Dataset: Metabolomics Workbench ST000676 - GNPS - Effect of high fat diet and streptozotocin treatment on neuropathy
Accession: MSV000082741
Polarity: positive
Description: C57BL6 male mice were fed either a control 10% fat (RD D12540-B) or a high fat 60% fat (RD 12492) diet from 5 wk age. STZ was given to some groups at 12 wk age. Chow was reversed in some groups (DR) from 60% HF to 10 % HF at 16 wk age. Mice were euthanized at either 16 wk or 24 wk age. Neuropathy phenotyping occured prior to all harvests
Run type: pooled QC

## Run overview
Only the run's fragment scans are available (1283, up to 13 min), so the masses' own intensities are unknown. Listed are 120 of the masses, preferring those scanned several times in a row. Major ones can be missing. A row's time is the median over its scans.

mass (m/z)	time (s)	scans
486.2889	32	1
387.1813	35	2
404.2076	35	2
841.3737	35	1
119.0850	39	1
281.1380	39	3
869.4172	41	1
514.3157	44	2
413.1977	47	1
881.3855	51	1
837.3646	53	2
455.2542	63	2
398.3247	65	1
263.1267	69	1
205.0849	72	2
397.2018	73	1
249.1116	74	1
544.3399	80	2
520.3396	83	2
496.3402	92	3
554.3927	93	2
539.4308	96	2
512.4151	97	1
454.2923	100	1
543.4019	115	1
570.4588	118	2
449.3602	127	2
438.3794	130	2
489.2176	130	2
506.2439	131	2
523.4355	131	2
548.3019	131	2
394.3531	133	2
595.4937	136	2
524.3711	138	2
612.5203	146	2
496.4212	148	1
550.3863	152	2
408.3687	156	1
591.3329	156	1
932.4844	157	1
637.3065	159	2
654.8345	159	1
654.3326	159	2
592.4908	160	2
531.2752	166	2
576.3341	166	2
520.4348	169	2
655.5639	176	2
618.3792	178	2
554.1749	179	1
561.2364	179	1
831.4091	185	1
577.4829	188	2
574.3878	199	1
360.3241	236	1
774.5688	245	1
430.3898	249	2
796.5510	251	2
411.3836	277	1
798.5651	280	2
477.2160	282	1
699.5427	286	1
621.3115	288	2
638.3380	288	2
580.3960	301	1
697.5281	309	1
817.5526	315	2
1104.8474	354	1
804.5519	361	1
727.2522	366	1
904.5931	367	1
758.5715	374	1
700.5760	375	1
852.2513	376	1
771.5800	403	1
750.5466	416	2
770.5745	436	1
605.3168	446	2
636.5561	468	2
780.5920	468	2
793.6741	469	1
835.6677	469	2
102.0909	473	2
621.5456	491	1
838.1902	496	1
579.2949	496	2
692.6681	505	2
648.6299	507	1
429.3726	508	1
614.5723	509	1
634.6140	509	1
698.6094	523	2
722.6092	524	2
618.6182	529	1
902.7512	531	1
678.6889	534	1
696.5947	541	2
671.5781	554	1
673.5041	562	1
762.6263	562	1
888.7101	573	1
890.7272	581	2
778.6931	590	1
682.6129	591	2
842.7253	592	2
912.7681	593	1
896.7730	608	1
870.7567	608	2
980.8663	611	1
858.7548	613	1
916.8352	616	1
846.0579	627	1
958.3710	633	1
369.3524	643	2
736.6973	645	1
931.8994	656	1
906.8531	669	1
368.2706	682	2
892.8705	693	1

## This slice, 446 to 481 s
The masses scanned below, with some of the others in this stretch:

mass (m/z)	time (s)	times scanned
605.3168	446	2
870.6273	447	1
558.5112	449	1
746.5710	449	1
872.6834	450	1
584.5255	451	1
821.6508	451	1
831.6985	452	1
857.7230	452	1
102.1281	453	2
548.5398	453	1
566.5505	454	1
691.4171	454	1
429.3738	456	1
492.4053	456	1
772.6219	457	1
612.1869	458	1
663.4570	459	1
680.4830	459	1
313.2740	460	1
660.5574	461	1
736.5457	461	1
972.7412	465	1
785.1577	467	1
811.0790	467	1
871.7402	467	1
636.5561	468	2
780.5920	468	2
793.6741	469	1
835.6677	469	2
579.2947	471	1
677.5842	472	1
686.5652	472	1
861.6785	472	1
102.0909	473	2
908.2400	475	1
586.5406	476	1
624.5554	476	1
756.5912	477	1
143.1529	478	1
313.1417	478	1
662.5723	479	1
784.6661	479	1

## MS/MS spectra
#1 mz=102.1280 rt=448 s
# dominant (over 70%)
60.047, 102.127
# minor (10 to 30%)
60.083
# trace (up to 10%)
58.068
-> Ion formula probably C6H16N+.

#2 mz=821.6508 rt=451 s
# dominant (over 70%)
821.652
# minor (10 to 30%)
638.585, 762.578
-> Likely the lipid SM 41:2;O2 (C46H91N2O6P, [M+Na]+). Estimated probability 0.88.
Annotated peaks:
- 762.578: C43H82NNaO6P+ (C3H9N lost)
- 821.652: C46H91N2NaO6P+ precursor

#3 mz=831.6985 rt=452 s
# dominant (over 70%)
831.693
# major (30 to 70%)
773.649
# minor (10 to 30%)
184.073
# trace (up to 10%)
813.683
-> Likely the lipid SM 42:1;O3 (C47H95N2O7P, [M+H]+). A better scan would help confirm this. Estimated probability 0.71.
Annotated peaks:
- 184.073: C5H15NO4P+
- 773.649: C44H90N2O6P+ (C3H6O lost)
- 831.693: C47H96N2O7P+ precursor

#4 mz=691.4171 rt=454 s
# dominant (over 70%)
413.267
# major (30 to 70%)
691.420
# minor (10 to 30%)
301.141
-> Ion formula probably C40H60NaO8+. A better scan would help confirm this. Estimated probability 0.77.
Annotated peaks:
- 301.141: C16H22NaO4+
- 691.420: C40H60NaO8+ precursor

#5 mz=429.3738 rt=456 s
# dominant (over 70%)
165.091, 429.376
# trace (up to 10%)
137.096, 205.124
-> Formula candidates: C29H49O2+ 0.72. If C29H49O2+: assigned ions: 165.091 C10H13O2+, 137.096 C9H13O+.

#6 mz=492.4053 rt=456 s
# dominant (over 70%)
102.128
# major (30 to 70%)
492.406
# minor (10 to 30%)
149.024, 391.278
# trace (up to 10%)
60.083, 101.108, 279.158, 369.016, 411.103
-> Ion formula probably C30H54NO4+. A better scan would help confirm this. Estimated probability 0.78.
Annotated peaks:
- 149.024: C8H5O3+
- 279.158: C16H23O4+
- 492.406: C30H54NO4+ precursor

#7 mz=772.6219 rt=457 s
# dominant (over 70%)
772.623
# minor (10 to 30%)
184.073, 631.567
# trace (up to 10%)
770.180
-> Likely formula C44H86NO7P ([M+H]+, ion C44H87NO7P+). Estimated probability 0.82. Likely class: Glycerophospholipids.
Annotated peaks:
- 184.073: C5H15NO4P+
- 631.567: C41H75O4+
- 772.623: C44H87NO7P+ precursor

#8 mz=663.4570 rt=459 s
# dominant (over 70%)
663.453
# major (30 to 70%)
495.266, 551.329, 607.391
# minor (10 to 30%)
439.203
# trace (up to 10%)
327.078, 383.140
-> Neutral formula C42H63O4P ([M+H]+); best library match Tris(2,4-di-tert-butylphenyl)phosphate, SMILES CC(C)(C)c1ccc(OP(=O)(Oc2ccc(C(C)(C)C)cc2C(C)(C)C)Oc2ccc(C(C)(C)C)cc2C(C)(C)C)c(C(C)(C)C)c1. Regioisomers cannot be ruled out by MS2. Class: Organic acids and derivatives / Organic phosphoric acids and derivatives.
Annotated peaks:
- 383.140: C22H24O4P+
- 439.203: C26H32O4P+
- 495.266: C30H40O4P+ (C12H24 lost)
- 551.329: C34H48O4P+ (C8H16 lost)
- 607.391: C38H56O4P+ (C4H8 lost)
- 663.453: C42H64O4P+ precursor

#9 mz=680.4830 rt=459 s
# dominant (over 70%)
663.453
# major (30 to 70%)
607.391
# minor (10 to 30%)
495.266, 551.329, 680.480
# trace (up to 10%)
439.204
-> Elutes with scan 8, and the two masses fit one molecule, C42H63O4P, as [M+H]+ there and [M+NH4]+ here. [M+NH4]+ of C42H63O4P; best candidate, uncertain: Tris(2,4-di-tert-butylphenyl)phosphate, CC(C)(C)c1ccc(OP(=O)(Oc2ccc(C(C)(C)C)cc2C(C)(C)C)Oc2ccc(C(C)(C)C)cc2C(C)(C)C)c(C(C)(C)C)c1. Estimated probability 0.61. Likely class: Organic phosphoric acids and derivatives.
Annotated peaks:
- 439.204: C26H32O4P+
- 495.266: C30H40O4P+ (C12H27N lost)
- 551.329: C34H48O4P+ (C8H19N lost)
- 607.391: C38H56O4P+ (C4H11N lost)
- 663.453: C42H64O4P+ (NH3 lost)
- 680.480: C42H67NO4P+ precursor
Ranked candidates for C42H63O4P [M+NH4]+:
- Tris(2,4-di-tert-butylphenyl)phosphate, CC(C)(C)c1ccc(OP(=O)(Oc2ccc(C(C)(C)C)cc2C(C)(C)C)Oc2ccc(C(C)(C)C)cc2C(C)(C)C)c(C(C)(C)C)c1 0.61
- tris(3,5-ditert-butylphenyl) phosphate, CC(C)(C)c1cc(OP(=O)(Oc2cc(C(C)(C)C)cc(C(C)(C)C)c2)Oc2cc(C(C)(C)C)cc(C(C)(C)C)c2)cc(C(C)(C)C)c1 0.04
- other 0.35

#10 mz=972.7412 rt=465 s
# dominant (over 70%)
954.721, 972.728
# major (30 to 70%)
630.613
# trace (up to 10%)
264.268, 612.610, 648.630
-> Tentatively the lipid Hex2Cer 42:2;O2 (C54H101NO13, [M+H]+). Estimated probability 0.58.
Annotated peaks:
- 264.268: C18H34N+
- 612.610: C42H78NO+
- 648.630: C42H82NO3+
- 954.721: C54H100NO12+ (H2O lost)
- 972.728: C54H102NO13+ precursor

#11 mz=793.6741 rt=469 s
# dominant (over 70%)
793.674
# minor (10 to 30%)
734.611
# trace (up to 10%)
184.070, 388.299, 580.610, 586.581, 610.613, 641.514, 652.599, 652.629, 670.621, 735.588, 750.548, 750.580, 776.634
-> Ion formula probably C48H90NO7+. What was isolated is the M+1 isotope of that ion.

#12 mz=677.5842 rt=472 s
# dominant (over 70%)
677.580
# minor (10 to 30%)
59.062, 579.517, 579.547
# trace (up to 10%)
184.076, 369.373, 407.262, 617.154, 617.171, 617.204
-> Composition C41H77N2O5+; not identified further. This ion alone may not settle the call. Estimated probability 0.96.
Annotated peaks:
- 184.076: C12H10NO+
- 369.373: C24H49O2+
- 579.517: C40H67O2+
- 579.547: C36H71N2O3+ (C5H6O2 lost)
- 677.580: C41H77N2O5+ precursor

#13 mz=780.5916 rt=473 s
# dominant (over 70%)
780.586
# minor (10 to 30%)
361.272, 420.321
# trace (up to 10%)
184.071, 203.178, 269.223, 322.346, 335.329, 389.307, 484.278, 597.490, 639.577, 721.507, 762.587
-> Likely formula C45H82NO7P ([M+H]+, ion C45H83NO7P+). Estimated probability 1.00. Likely class: Glycerophospholipids.
Annotated peaks:
- 322.346: C22H44N+
- 335.329: C23H43O+
- 361.272: C23H37O3+
- 420.321: C22H47NO4P+
- 780.586: C45H83NO7P+ precursor

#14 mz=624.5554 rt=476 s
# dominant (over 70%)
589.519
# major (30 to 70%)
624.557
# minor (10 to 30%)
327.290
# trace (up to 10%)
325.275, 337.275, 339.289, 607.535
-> Ion formula probably C38H74NO5+.
Annotated peaks:
- 325.275: C20H37O3+
- 327.290: C20H39O3+
- 337.275: C21H37O3+
- 339.289: C21H39O3+
- 589.519: C38H69O4+ (H2O + NH3 lost)
- 624.557: C38H74NO5+ precursor

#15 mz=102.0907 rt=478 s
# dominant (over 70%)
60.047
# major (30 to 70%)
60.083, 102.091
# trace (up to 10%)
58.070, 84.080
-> Ion formula probably C5H12NO+.

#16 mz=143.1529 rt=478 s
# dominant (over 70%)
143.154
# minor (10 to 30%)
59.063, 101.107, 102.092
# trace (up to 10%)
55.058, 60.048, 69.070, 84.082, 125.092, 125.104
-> Likely formula C8H18N2 ([M+H]+, ion C8H19N2+).

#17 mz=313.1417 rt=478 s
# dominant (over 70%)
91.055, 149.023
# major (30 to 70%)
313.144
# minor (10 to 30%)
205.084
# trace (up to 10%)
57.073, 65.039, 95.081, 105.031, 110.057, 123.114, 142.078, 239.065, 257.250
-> Benzyl butyl phthalate, CCCCOC(=O)c1ccccc1C(=O)OCc1ccccc1 or a close isomer (C19H20O4, [M+H]+). Estimated probability 0.93. Likely class: Benzene and substituted derivatives.
Annotated peaks:
- 91.055: C7H7+
- 149.023: C8H5O3+ (C11H16O lost)
- 313.144: C19H21O4+ precursor
Ranked candidates for C19H20O4 [M+H]+:
- Benzyl butyl phthalate, CCCCOC(=O)c1ccccc1C(=O)OCc1ccccc1 0.45
- other 0.55

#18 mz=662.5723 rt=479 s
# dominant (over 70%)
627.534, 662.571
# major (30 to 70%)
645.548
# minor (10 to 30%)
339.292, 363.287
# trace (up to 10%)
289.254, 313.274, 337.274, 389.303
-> Composition C41H76NO5+; not identified further. Estimated probability 0.99.
Annotated peaks:
- 289.254: C20H33O+
- 313.274: C19H37O3+
- 337.274: C21H37O3+
- 339.292: C24H37N+•
- 363.287: C23H39O3+
- 389.303: C25H41O3+
- 627.534: C41H71O4+ (H2O + NH3 lost)
- 645.548: C41H73O5+ (NH3 lost)
- 662.571: C41H76NO5+ precursor

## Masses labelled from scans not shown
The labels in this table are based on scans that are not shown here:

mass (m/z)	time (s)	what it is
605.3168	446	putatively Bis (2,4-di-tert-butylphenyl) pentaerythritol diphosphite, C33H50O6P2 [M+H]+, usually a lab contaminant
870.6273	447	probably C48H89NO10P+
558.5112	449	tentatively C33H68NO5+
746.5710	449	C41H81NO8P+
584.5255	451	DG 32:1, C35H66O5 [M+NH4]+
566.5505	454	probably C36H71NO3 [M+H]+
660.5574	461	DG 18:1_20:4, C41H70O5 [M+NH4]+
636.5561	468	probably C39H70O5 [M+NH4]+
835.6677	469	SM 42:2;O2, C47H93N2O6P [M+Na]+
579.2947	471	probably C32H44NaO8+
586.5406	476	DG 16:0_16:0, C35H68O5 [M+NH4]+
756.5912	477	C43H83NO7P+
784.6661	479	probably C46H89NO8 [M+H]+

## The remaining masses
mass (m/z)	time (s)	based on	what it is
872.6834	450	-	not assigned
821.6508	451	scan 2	likely SM 41:2;O2, C46H91N2O6P [M+Na]+
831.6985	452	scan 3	likely SM 42:1;O3, C47H95N2O7P [M+H]+
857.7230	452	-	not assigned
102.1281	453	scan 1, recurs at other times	tentatively C6H16N+ (perhaps background, or a peak's tail)
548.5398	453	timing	probably [M+H-H2O]+ of the molecule that gives 566.5505 (C36H71NO3)
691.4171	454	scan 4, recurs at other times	tentatively C40H60NaO8+ (perhaps background, or a peak's tail)
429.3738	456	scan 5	not assigned
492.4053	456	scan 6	tentatively C30H54NO4+
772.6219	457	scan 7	probably C44H86NO7P [M+H]+
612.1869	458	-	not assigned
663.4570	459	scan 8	putatively Tris(2,4-di-tert-butylphenyl)phosphate, C42H63O4P [M+H]+, usually a lab contaminant
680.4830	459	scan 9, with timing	probably [M+NH4]+ of the molecule that gives 663.4570 (putatively Tris(2,4-di-tert-butylphenyl)phosphate), usually a lab contaminant
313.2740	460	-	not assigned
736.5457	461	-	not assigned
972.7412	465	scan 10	tentatively Hex2Cer 42:2;O2, C54H101NO13 [M+H]+
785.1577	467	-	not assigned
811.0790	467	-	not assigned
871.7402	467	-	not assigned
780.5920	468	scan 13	probably C45H82NO7P [M+H]+
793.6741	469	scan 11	perhaps an isotope peak of C48H90NO7+
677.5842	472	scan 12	probably C41H77N2O5+
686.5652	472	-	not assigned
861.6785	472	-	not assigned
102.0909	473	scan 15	tentatively C5H12NO+
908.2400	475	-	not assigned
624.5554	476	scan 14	tentatively C38H74NO5+
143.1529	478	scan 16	probably C8H18N2 [M+H]+
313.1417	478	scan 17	Benzyl butyl phthalate or an isomer, C19H20O4 [M+H]+, usually a lab contaminant
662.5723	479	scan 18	C41H76NO5+

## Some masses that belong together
- At 454 s, 2 masses probably come from one molecule, C36H71NO3: 566.5505 [M+H]+ and 548.5398 [M+H-H2O]+.
- At 459 s, 2 masses probably come from one molecule, putatively Tris(2,4-di-tert-butylphenyl)phosphate (C42H63O4P), usually a lab contaminant: 663.4570 [M+H]+ and 680.4830 [M+NH4]+.